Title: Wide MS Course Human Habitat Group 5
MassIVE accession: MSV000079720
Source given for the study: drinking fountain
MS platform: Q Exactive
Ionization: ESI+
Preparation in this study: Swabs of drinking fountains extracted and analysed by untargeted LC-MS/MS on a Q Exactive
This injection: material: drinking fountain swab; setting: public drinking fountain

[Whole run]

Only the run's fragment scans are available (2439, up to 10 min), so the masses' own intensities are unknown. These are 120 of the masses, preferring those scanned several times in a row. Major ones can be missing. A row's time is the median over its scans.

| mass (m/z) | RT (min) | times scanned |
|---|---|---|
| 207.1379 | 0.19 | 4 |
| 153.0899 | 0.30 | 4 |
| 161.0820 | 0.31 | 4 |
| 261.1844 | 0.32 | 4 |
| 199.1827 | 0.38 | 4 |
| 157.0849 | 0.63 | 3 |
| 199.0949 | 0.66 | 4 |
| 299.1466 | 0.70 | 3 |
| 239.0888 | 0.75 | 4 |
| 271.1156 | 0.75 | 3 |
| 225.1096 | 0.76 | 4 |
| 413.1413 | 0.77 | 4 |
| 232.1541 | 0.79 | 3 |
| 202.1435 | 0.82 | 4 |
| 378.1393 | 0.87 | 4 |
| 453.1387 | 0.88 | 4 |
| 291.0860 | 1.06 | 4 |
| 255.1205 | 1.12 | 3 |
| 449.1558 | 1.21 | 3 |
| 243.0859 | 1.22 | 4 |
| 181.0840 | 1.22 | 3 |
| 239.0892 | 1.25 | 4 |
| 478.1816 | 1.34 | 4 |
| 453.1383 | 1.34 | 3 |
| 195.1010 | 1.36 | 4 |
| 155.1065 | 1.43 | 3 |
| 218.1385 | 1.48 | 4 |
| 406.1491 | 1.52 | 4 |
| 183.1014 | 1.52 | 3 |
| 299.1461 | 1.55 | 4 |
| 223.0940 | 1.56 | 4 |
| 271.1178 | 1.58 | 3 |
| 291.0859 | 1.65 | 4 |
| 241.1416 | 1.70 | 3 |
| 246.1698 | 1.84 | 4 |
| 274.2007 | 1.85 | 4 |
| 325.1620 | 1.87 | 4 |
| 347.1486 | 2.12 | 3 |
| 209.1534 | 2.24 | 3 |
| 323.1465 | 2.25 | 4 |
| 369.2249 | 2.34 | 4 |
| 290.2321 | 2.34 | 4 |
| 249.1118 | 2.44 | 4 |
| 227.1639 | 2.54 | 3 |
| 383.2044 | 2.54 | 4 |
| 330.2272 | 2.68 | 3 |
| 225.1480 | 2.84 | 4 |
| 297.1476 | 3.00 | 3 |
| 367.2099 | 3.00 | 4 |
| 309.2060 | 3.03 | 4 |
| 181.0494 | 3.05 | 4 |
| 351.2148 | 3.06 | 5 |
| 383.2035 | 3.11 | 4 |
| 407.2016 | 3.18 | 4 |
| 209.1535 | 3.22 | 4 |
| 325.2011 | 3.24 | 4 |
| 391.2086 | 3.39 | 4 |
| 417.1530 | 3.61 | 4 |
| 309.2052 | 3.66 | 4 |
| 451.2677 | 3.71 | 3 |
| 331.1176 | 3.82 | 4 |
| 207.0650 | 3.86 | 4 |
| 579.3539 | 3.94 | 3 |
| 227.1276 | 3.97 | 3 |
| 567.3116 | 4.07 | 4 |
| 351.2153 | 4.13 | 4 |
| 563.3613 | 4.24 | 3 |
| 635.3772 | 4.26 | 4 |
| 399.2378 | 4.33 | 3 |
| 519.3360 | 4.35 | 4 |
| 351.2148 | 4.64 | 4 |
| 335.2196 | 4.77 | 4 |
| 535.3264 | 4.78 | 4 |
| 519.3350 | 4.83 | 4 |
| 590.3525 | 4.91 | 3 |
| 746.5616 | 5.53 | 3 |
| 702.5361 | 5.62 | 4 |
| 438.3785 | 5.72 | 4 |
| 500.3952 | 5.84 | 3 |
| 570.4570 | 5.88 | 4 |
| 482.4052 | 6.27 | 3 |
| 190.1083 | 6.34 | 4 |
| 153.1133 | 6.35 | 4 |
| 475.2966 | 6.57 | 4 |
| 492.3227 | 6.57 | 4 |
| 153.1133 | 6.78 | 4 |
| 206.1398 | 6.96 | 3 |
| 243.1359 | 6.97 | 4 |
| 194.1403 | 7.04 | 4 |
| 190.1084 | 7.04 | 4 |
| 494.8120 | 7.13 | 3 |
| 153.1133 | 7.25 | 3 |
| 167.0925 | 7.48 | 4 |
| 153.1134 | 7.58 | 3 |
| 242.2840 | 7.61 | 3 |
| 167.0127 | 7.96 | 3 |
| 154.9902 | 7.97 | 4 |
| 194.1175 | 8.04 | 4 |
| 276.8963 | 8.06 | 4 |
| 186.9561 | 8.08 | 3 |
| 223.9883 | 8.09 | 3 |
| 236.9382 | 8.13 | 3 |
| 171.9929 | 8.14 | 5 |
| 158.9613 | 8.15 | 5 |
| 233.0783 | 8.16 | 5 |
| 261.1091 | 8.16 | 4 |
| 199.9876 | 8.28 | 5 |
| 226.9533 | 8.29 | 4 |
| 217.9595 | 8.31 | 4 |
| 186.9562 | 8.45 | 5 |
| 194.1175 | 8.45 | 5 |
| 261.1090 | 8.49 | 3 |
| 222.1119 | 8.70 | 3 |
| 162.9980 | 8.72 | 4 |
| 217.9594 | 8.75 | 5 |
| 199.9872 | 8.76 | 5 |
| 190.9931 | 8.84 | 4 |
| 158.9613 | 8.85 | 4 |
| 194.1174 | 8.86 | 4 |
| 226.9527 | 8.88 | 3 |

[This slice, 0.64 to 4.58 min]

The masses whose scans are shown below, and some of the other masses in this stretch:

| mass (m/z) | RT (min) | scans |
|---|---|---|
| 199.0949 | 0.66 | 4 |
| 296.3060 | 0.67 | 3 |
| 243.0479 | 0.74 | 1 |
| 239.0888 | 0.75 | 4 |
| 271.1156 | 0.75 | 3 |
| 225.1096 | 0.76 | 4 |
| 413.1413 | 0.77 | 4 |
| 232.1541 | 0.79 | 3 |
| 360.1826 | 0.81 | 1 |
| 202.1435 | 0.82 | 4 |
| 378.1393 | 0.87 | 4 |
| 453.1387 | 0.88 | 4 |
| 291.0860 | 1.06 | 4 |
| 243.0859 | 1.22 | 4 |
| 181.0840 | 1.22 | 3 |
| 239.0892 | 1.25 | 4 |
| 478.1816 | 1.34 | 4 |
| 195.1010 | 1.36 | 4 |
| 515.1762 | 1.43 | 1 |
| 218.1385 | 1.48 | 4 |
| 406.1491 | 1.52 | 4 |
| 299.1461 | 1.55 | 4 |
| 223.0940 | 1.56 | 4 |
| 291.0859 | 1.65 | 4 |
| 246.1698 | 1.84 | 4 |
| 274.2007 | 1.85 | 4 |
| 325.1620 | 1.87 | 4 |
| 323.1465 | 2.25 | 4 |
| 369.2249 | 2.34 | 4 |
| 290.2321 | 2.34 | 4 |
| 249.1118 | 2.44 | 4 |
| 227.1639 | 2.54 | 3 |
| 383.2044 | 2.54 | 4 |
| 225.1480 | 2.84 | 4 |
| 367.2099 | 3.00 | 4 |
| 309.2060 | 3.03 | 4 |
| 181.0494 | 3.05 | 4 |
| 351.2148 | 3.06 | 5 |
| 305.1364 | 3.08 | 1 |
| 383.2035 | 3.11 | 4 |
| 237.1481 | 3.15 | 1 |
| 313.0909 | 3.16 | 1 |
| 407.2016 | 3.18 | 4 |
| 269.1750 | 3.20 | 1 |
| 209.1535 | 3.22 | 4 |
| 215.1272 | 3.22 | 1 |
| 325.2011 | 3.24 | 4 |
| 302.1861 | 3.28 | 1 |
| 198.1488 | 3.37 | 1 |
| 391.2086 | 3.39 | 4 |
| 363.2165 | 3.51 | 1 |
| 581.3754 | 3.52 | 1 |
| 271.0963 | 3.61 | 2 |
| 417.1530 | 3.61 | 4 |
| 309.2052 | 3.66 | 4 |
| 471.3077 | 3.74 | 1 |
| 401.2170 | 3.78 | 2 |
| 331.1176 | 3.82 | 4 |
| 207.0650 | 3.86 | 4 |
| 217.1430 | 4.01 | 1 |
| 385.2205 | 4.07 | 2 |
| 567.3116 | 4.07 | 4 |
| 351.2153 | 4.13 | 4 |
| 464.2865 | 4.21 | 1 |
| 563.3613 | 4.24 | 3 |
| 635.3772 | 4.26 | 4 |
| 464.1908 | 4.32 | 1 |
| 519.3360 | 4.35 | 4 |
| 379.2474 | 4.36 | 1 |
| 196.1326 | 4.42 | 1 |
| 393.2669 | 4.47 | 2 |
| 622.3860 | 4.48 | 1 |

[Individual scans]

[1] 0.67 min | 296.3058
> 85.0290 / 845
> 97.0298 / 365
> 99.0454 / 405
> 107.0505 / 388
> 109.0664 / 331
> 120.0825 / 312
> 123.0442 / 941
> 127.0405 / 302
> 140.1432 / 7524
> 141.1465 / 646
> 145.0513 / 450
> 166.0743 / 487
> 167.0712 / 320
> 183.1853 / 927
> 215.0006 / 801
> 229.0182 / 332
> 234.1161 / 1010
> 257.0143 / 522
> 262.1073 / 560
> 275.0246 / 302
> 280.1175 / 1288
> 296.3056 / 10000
Low-mass fragments fit 140.1432 C9H18N+, 85.0290 C4H5O2+. Formula: undetermined. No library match.

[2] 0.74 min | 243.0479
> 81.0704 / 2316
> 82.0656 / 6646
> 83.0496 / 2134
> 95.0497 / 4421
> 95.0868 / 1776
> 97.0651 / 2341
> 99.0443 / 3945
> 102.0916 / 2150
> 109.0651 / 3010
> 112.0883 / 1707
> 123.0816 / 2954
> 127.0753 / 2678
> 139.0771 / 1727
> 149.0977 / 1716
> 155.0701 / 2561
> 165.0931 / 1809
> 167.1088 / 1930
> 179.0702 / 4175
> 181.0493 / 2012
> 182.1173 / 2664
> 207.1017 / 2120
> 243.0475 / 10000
Low-mass fragments fit 99.0443 C5H7O2+, 83.0496 C5H7O+. Formula: undetermined. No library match.

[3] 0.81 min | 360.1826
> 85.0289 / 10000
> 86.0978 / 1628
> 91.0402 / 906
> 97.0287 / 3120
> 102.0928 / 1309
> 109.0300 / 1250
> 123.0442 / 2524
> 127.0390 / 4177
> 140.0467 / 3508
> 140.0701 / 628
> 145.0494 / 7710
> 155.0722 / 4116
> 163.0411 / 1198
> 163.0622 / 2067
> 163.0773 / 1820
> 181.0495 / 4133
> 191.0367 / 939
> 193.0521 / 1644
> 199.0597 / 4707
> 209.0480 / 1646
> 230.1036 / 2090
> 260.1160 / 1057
Low-mass fragments fit 123.0442 C7H7O2+, 97.0287 C5H5O2+, 85.0289 C4H5O2+. Formula candidates: C17H30NO5S+, score 0.14. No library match.

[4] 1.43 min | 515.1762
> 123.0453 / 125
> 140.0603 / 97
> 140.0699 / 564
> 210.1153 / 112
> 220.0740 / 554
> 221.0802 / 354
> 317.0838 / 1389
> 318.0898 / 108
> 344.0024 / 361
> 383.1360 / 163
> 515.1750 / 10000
Ion formula probably C21H32NaO13+. This scan alone may not settle the call. Confidence 0.69.
Peak assignments: 515.1750 C21H32NaO13+ precursor | 383.1360 C18H23O9+ | 317.0838 C11H18NaO9+ | 221.0802 C12H13O4+ | 220.0740 C12H12O4+•

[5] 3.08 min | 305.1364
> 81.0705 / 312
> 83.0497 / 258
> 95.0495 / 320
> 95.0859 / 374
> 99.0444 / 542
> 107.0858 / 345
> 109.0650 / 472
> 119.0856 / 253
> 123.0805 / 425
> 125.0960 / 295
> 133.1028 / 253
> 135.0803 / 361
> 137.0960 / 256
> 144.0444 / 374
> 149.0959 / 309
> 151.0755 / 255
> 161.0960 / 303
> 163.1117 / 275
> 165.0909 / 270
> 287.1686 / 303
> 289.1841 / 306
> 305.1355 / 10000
Ion formula C15H22NaO5+; adduct and structure open. Another ion of the same compound would help confirm this. Confidence 0.90.
Peak assignments: 305.1355 C15H22NaO5+ precursor | 165.0909 C10H13O2+ | 163.1117 C11H15O+ | 161.0960 C11H13O+ | 151.0755 C9H11O2+ | 137.0960 C9H13O+ | 119.0856 C9H11+ | 109.0650 C7H9O+ | 107.0858 C8H11+ | 99.0444 C5H7O2+ | 95.0859 C7H11+ | 95.0495 C6H7O+ | 83.0497 C5H7O+ | 81.0705 C6H9+

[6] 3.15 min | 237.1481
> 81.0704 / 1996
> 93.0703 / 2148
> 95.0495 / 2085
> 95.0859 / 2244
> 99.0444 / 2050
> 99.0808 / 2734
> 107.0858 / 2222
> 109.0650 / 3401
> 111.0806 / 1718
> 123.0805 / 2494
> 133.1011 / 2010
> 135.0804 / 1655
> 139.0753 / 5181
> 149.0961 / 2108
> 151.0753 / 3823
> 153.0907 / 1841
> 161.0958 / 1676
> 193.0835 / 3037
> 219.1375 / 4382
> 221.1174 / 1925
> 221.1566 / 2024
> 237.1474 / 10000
Ion formula C14H21O3+; adduct and structure open. Confidence 1.00.
Peak assignments: 237.1474 C14H21O3+ precursor | 221.1174 C13H17O3+ (CH4 lost) | 219.1375 C14H19O2+ (H2O lost) | 161.0958 C11H13O+ (C3H8O2 lost) | 151.0753 C9H11O2+ (C5H10O lost) | 139.0753 C8H11O2+ (C6H10O lost) | 111.0806 C7H11O+ | 109.0650 C7H9O+ | 107.0858 C8H11+ | 99.0808 C6H11O+ | 99.0444 C5H7O2+ | 95.0859 C7H11+ | 95.0495 C6H7O+ | 93.0703 C7H9+ | 81.0704 C6H9+

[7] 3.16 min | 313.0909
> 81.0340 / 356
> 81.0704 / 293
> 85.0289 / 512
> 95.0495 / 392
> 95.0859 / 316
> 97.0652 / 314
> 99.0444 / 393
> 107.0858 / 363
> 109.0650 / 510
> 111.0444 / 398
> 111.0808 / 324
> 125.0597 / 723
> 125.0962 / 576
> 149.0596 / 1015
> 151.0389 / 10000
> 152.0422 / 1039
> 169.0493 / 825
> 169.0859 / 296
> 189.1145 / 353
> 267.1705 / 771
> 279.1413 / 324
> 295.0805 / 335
Ion formula C14H17O8+; adduct and structure open. Confidence 0.98.
Peak assignments: 169.0493 C8H9O4+ | 151.0389 C8H7O3+ | 149.0596 C9H9O2+ | 125.0597 C7H9O2+ | 109.0650 C7H9O+ | 85.0289 C4H5O2+

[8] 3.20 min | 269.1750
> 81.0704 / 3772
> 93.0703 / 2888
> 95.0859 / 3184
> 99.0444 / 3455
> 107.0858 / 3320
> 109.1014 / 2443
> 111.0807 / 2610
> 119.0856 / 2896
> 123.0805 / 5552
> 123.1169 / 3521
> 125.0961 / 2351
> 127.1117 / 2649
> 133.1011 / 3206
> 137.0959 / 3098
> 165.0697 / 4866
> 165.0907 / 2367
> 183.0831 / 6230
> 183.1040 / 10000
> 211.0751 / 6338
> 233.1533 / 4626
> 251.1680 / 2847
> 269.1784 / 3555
Ion formula C15H25O4+; adduct and structure open. Confidence 0.97.
Peak assignments: 233.1533 C15H21O2+ (2 H2O lost) | 165.0907 C10H13O2+ | 137.0959 C9H13O+ | 127.1117 C8H15O+ | 123.1169 C9H15+ | 119.0856 C9H11+ | 111.0807 C7H11O+ | 109.1014 C8H13+ | 107.0858 C8H11+ | 99.0444 C5H7O2+ | 95.0859 C7H11+ | 93.0703 C7H9+ | 81.0704 C6H9+

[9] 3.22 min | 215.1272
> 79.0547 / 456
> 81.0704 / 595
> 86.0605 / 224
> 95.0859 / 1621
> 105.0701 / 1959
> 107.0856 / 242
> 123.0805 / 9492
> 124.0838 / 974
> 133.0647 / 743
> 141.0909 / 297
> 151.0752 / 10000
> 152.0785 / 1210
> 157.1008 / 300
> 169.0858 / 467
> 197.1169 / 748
Ion C11H19O4+, likely [M+H]+ of C11H18O4; structure open. Confidence 0.92.
Peak assignments: 197.1169 C11H17O3+ (H2O lost) | 169.0858 C9H13O3+ (C2H6O lost) | 151.0752 C9H11O2+ | 133.0647 C9H9O+ | 105.0701 C8H9+ | 95.0859 C7H11+ | 81.0704 C6H9+ | 79.0547 C6H7+
Structure candidates for C11H18O4 [M+H]+, most likely first: COC(=O)CCC=CCCCC(=O)OC (in silico), p=11% | dimethyl 2-(4-methylpent-4-enyl)propanedioate, C=C(C)CCCC(C(=O)OC)C(=O)OC, p=9% | dimethyl (Z)-3-methyloct-2-enedioate, COC(=O)C=C(C)CCCCC(=O)OC, p=4% | other, p=76%

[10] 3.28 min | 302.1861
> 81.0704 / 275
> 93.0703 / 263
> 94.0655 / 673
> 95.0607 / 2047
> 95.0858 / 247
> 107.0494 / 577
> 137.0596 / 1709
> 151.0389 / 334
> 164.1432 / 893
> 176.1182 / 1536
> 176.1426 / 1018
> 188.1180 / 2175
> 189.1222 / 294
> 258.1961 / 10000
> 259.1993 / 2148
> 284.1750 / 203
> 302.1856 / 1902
Formula C17H23N3O2 ([M+H]+), rings plus double bonds: 8. No structure assigned.
Peak assignments: 302.1856 C17H24N3O2+ precursor | 258.1961 C16H24N3+ (CO2 lost) | 188.1180 C11H14N3+ | 176.1426 C12H18N+ | 176.1182 C10H14N3+ | 164.1432 C11H18N+ | 137.0596 C8H9O2+ | 107.0494 C7H7O+ | 95.0607 C5H7N2+ | 94.0655 C6H8N+

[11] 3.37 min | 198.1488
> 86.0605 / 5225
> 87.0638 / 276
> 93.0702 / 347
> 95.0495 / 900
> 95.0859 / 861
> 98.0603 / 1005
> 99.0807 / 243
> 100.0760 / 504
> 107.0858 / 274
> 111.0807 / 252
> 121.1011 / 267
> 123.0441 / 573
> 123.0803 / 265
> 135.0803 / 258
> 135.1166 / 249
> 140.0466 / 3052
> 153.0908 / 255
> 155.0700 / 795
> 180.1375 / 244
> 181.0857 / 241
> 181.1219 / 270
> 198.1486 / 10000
Ion formula C11H20NO2+; adduct and structure open. Confidence 0.99.
Peak assignments: 198.1486 C11H20NO2+ precursor | 181.1219 C11H17O2+ (NH3 lost) | 180.1375 C11H18NO+ (H2O lost) | 135.1166 C10H15+ (CH5NO2 lost) | 111.0807 C7H11O+ (C4H9NO lost) | 107.0858 C8H11+ (C3H9NO2 lost) | 100.0760 C5H10NO+ (C6H10O lost) | 99.0807 C6H11O+ (C5H9NO lost) | 98.0603 C5H8NO+ | 95.0859 C7H11+ | 95.0495 C6H7O+ | 93.0702 C7H9+ | 86.0605 C4H8NO+

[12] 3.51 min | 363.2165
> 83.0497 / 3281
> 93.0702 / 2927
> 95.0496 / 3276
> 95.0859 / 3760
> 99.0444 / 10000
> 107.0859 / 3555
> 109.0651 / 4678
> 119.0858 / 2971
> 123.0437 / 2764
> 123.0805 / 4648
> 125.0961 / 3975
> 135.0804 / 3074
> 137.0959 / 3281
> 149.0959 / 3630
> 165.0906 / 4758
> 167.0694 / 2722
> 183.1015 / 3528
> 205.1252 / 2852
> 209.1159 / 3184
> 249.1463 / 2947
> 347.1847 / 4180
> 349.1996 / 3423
Ion formula C21H31O5+; adduct and structure open. Confidence 0.94.
Peak assignments: 349.1996 C20H29O5+ (CH2 lost) | 347.1847 C20H27O5+ (CH4 lost) | 183.1015 C10H15O3+ | 167.0694 C9H11O3+ | 165.0906 C10H13O2+ | 137.0959 C9H13O+ | 123.0437 C7H7O2+ | 119.0858 C9H11+ | 109.0651 C7H9O+ | 107.0859 C8H11+ | 99.0444 C5H7O2+ | 95.0859 C7H11+ | 95.0496 C6H7O+ | 93.0702 C7H9+ | 83.0497 C5H7O+

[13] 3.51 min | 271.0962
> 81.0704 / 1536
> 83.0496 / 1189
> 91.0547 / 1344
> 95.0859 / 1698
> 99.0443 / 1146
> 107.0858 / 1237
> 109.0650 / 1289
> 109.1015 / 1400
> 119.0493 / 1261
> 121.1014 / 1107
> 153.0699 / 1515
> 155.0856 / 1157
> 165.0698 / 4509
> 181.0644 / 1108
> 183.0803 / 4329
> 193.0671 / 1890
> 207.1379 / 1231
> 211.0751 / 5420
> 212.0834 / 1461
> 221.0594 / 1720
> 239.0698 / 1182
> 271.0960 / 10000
Ion C16H15O4+, likely [M+H]+ of C16H14O4; structure open. Confidence 0.91.
Peak assignments: 271.0960 C16H15O4+ precursor | 239.0698 C15H11O3+ (CH4O lost) | 221.0594 C15H9O2+ | 212.0834 C14H12O2+• | 211.0751 C14H11O2+ (C2H4O2 lost) | 183.0803 C13H11O+ (C3H4O3 lost) | 181.0644 C13H9O+ (C3H6O3 lost) | 165.0698 C13H9+ | 155.0856 C12H11+ | 153.0699 C12H9+ | 119.0493 C8H7O+ | 109.0650 C7H9O+ | 107.0858 C8H11+ | 99.0443 C5H7O2+ | 91.0547 C7H7+ | 83.0496 C5H7O+ | 81.0704 C6H9+
Structure candidates for C16H14O4 [M+H]+, most likely first: COc1cc(C=Cc2ccc(O)c(C=O)c2)ccc1O, p=12% | COc1cc(C=Cc2ccc(O)cc2)cc(C=O)c1O (in silico), p=5% | other, p=83%

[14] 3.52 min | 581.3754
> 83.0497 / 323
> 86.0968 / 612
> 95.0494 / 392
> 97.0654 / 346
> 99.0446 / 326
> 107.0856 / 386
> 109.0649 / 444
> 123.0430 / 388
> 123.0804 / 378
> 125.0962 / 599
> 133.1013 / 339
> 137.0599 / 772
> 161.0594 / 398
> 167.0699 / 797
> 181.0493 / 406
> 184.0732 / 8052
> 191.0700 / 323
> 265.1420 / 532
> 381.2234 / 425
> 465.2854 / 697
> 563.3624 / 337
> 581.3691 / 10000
Formula candidates: C29H54N2NaO8+, score 0.52. If right, neutral C29H54N2O8, [M+Na]+. If C29H54N2NaO8+: assigned product ions: 465.2854 C26H41O7+, 265.1420 C13H22NaO4+, 191.0700 C11H11O3+, 181.0493 C9H9O4+, 167.0699 C9H11O3+, 161.0594 C10H9O2+, 137.0599 C8H9O2+, 109.0649 C7H9O+, 107.0856 C8H11+, 99.0446 C5H7O2+, 97.0654 C6H9O+, 95.0494 C6H7O+, 86.0968 C5H12N+, 83.0497 C5H7O+. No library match.

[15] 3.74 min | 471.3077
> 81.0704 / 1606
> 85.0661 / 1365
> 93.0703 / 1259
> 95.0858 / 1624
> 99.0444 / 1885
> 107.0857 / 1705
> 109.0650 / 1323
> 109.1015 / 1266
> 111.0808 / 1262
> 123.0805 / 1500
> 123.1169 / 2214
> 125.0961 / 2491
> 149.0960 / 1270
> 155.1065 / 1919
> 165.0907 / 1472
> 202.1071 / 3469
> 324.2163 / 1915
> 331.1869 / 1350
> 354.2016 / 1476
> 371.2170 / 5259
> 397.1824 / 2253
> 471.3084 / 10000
Low-mass fragments fit 123.1169 C9H15+, 111.0808 C7H11O+, 109.1015 C8H13+, 109.0650 C7H9O+, 107.0857 C8H11+, 99.0444 C5H7O2+, 95.0858 C7H11+, 93.0703 C7H9+, 81.0704 C6H9+. Formula: undetermined. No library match.

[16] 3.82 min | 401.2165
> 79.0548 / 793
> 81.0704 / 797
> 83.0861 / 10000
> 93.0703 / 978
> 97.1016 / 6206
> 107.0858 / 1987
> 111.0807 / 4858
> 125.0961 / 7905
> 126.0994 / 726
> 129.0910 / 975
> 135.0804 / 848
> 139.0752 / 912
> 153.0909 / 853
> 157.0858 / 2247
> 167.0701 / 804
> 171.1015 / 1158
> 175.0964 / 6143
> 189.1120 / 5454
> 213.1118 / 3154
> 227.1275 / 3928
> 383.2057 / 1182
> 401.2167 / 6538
Ion formula probably C20H33O8+. Confidence 0.70.
Peak assignments: 401.2167 C20H33O8+ precursor | 383.2057 C20H31O7+ (H2O lost) | 227.1275 C12H19O4+ | 213.1118 C11H17O4+ | 189.1120 C9H17O4+ | 175.0964 C8H15O4+ | 171.1015 C9H15O3+ | 167.0701 C9H11O3+ | 157.0858 C8H13O3+ | 139.0752 C8H11O2+ | 129.0910 C7H13O2+ | 111.0807 C7H11O+ | 107.0858 C8H11+ | 97.1016 C7H13+ | 93.0703 C7H9+ | 83.0861 C6H11+ | 81.0704 C6H9+ | 79.0548 C6H7+

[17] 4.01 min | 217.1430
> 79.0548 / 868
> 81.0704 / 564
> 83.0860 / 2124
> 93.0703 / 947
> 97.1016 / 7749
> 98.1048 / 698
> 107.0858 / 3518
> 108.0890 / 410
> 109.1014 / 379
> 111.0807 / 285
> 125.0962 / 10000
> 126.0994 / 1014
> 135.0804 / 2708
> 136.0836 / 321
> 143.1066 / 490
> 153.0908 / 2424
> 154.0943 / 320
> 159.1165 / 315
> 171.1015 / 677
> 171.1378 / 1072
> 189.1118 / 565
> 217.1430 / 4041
Ion formula C11H21O4+; adduct and structure open. Confidence 1.00.
Peak assignments: 217.1430 C11H21O4+ precursor | 189.1118 C9H17O4+ (C2H4 lost) | 171.1378 C10H19O2+ (CH2O2 lost) | 171.1015 C9H15O3+ (C2H6O lost) | 143.1066 C8H15O2+ (C3H6O2 lost) | 107.0858 C8H11+ | 97.1016 C7H13+ | 93.0703 C7H9+ | 83.0860 C6H11+ | 81.0704 C6H9+ | 79.0548 C6H7+

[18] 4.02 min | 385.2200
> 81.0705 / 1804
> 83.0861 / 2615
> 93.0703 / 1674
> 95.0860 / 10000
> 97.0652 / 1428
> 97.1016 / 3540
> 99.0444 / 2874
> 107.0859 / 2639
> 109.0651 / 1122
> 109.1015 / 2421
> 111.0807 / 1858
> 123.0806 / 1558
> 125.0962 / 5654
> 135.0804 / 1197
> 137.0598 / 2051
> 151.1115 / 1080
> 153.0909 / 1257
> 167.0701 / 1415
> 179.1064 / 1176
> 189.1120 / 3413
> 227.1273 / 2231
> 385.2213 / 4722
Ion formula C20H33O7+; adduct and structure open. Another ion of the same compound would help confirm this. Confidence 0.91.
Peak assignments: 385.2213 C20H33O7+ precursor | 227.1273 C12H19O4+ | 189.1120 C9H17O4+ | 179.1064 C11H15O2+ | 167.0701 C9H11O3+ | 151.1115 C10H15O+ | 137.0598 C8H9O2+ | 111.0807 C7H11O+ | 109.1015 C8H13+ | 109.0651 C7H9O+ | 107.0859 C8H11+ | 99.0444 C5H7O2+ | 97.1016 C7H13+ | 97.0652 C6H9O+ | 95.0860 C7H11+ | 93.0703 C7H9+ | 83.0861 C6H11+ | 81.0705 C6H9+

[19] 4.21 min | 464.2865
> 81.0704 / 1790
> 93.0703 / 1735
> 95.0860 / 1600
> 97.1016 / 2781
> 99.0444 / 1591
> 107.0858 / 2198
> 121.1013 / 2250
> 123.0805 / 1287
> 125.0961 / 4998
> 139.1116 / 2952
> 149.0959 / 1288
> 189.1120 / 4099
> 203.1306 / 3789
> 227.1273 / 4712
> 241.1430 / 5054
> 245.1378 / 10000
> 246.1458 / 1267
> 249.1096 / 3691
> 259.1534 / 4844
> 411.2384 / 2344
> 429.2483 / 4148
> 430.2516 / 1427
Ion formula C22H42NO9+; adduct and structure open. Confidence 1.00.
Peak assignments: 429.2483 C22H37O8+ (H2O + NH3 lost) | 411.2384 C22H35O7+ (2 H2O + NH3 lost) | 259.1534 C13H23O5+ | 245.1378 C12H21O5+ | 241.1430 C13H21O4+ | 227.1273 C12H19O4+ | 203.1306 C13H17NO+• | 189.1120 C9H17O4+ | 139.1116 C9H15O+ | 107.0858 C8H11+ | 99.0444 C5H7O2+ | 97.1016 C7H13+ | 95.0860 C7H11+ | 93.0703 C7H9+ | 81.0704 C6H9+

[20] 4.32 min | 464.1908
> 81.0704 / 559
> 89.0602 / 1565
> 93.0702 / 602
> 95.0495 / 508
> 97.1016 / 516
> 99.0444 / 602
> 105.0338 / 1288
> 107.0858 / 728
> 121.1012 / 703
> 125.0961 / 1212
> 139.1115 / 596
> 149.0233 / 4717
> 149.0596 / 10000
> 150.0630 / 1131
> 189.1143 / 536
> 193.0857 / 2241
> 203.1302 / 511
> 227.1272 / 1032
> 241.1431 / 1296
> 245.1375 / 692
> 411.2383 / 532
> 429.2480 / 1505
Ion C23H30NO9+, likely [M+NH4]+ of C23H26O9; structure open. Confidence 0.94.
Peak assignments: 245.1375 C12H21O5+ | 241.1431 C13H21O4+ | 227.1272 C12H19O4+ | 193.0857 C11H13O3+ | 149.0596 C9H9O2+ | 149.0233 C8H5O3+ | 139.1115 C9H15O+ | 107.0858 C8H11+ | 105.0338 C7H5O+ | 99.0444 C5H7O2+ | 97.1016 C7H13+ | 95.0495 C6H7O+ | 93.0702 C7H9+ | 89.0602 C4H9O2+ | 81.0704 C6H9+

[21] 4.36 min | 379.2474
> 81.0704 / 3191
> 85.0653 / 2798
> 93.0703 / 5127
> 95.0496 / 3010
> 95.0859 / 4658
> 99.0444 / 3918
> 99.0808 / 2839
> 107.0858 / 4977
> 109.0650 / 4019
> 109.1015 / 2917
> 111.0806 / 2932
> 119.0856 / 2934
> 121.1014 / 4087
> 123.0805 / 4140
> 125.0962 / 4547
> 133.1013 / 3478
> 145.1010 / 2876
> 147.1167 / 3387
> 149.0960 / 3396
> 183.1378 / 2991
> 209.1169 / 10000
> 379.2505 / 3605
Ion C22H35O5+, likely [M+H]+ of C22H34O5; structure open. Confidence 0.84.
Peak assignments: 379.2505 C22H35O5+ precursor | 209.1169 C12H17O3+ | 183.1378 C11H19O2+ | 147.1167 C11H15+ | 145.1010 C11H13+ | 119.0856 C9H11+ | 111.0806 C7H11O+ | 109.1015 C8H13+ | 109.0650 C7H9O+ | 107.0858 C8H11+ | 99.0808 C6H11O+ | 99.0444 C5H7O2+ | 95.0859 C7H11+ | 95.0496 C6H7O+ | 93.0703 C7H9+ | 85.0653 C5H9O+ | 81.0704 C6H9+

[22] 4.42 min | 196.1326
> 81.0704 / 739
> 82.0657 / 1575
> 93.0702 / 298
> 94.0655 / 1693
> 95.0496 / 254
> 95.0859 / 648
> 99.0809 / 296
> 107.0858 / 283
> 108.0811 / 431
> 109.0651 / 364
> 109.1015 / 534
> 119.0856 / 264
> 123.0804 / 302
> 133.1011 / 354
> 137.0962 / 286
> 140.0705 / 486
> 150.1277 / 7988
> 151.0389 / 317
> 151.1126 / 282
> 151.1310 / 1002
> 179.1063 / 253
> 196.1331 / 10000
Ion formula C11H18NO2+; adduct and structure open. Confidence 1.00.
Peak assignments: 196.1331 C11H18NO2+ precursor | 150.1277 C10H16N+ (CH2O2 lost) | 140.0705 C7H10NO2+ (C4H8 lost) | 109.1015 C8H13+ (C3H5NO2 lost) | 109.0651 C7H9O+ (C4H9NO lost) | 108.0811 C7H10N+ (C4H8O2 lost) | 95.0859 C7H11+ | 94.0655 C6H8N+ | 82.0657 C5H8N+ | 81.0704 C6H9+

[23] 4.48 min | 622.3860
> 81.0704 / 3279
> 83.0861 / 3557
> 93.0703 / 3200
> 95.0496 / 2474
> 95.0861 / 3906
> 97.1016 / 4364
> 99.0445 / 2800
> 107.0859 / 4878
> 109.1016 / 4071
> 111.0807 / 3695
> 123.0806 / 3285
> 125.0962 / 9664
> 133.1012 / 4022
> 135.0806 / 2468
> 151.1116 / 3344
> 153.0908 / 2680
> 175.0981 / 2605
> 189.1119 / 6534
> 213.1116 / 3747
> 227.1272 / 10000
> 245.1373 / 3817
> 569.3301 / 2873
Low-mass fragments fit 111.0807 C7H11O+, 109.1016 C8H13+, 107.0859 C8H11+, 99.0445 C5H7O2+, 97.1016 C7H13+, 95.0861 C7H11+, 95.0496 C6H7O+, 93.0703 C7H9+, 83.0861 C6H11+, 81.0704 C6H9+. Formula: undetermined. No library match.

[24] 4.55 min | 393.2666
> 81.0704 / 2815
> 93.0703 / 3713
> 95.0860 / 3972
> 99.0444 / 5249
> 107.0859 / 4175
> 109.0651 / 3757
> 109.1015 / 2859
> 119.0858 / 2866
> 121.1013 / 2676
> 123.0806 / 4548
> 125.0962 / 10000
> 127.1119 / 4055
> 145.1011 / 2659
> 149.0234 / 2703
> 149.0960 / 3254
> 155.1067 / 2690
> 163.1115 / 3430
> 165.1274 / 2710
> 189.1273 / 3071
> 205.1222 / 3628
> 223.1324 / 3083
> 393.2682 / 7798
Best formula C20H40O5S as [M+H]+; not identified further.
Peak assignments: 393.2682 C20H41O5S+ precursor | 205.1222 C13H17O2+ | 189.1273 C13H17O+ | 165.1274 C11H17O+ | 163.1115 C11H15O+ | 155.1067 C9H15O2+ | 145.1011 C11H13+ | 127.1119 C8H15O+ | 119.0858 C9H11+ | 109.1015 C8H13+ | 109.0651 C7H9O+ | 107.0859 C8H11+ | 99.0444 C5H7O2+ | 95.0860 C7H11+ | 93.0703 C7H9+ | 81.0704 C6H9+

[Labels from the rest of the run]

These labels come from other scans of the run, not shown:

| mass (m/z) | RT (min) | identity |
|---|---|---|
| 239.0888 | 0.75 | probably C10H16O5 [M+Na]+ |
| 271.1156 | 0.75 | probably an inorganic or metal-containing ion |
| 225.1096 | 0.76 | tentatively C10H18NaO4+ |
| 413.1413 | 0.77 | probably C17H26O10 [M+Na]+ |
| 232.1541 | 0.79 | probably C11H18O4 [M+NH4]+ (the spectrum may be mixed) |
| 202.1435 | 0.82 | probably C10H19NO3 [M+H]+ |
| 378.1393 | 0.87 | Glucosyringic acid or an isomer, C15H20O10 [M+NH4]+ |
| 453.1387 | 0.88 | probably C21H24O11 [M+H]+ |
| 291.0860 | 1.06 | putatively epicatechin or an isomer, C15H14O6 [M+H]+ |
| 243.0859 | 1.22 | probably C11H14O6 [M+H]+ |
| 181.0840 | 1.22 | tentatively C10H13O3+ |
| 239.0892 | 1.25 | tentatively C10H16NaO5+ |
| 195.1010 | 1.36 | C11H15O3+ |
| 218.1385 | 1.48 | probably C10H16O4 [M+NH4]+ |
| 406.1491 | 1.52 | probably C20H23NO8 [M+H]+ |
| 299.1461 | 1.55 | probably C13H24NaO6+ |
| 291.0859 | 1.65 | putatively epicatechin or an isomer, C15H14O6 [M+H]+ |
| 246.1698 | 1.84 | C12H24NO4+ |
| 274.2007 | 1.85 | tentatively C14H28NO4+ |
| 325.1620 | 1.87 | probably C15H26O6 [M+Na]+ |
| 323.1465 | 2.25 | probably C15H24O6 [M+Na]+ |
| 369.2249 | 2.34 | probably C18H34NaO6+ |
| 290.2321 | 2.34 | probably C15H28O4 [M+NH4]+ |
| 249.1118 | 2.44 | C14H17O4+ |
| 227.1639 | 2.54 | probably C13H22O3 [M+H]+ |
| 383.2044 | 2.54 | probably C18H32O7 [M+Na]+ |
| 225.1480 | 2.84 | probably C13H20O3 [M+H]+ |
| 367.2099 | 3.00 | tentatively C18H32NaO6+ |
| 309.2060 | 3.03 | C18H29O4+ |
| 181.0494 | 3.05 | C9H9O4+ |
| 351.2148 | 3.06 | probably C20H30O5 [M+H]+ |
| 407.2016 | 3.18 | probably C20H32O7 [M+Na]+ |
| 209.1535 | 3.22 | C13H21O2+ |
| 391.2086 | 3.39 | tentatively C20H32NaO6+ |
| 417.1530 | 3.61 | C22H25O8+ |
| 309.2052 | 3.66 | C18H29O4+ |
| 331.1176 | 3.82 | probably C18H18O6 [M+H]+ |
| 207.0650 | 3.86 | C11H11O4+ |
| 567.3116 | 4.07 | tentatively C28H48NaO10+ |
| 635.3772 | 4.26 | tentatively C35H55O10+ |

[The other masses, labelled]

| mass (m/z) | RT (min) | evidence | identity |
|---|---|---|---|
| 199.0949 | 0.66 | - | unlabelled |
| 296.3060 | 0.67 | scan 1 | unlabelled |
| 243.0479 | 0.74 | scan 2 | unlabelled |
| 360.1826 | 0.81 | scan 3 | unlabelled |
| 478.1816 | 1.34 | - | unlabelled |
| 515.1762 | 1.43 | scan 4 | tentatively C21H32NaO13+ |
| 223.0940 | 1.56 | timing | probably [M+Na]+ of the molecule that gives 218.1385 (C10H16O4) |
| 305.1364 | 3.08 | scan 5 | probably C15H22NaO5+ |
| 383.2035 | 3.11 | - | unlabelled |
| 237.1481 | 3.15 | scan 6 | C14H21O3+ |
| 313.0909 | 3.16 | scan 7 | C14H17O8+ |
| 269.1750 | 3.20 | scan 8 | C15H25O4+ |
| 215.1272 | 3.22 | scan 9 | probably C11H18O4 [M+H]+ |
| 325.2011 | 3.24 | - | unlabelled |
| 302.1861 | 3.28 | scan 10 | probably C17H23N3O2 [M+H]+ |
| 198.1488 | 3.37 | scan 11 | C11H20NO2+ |
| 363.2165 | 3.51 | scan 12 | C21H31O5+ |
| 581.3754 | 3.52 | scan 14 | unlabelled |
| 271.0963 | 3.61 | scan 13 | probably C16H14O4 [M+H]+ |
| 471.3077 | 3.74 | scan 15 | unlabelled |
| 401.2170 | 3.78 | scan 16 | tentatively C20H33O8+ |
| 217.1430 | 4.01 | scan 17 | C11H21O4+ |
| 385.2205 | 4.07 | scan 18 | probably C20H33O7+ |
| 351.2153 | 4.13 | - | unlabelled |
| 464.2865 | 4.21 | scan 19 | C22H42NO9+ |
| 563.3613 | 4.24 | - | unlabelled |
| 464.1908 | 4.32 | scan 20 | probably C23H26O9 [M+NH4]+ |
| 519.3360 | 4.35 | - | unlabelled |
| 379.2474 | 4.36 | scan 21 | probably C22H34O5 [M+H]+ |
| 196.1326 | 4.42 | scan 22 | C11H18NO2+ |
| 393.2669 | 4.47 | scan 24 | probably C20H40O5S [M+H]+ |
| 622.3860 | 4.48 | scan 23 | unlabelled |

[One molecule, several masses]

- At 1.48 min, 2 masses probably come from one molecule, C10H16O4: 218.1385 [M+NH4]+ and 223.0940 [M+Na]+.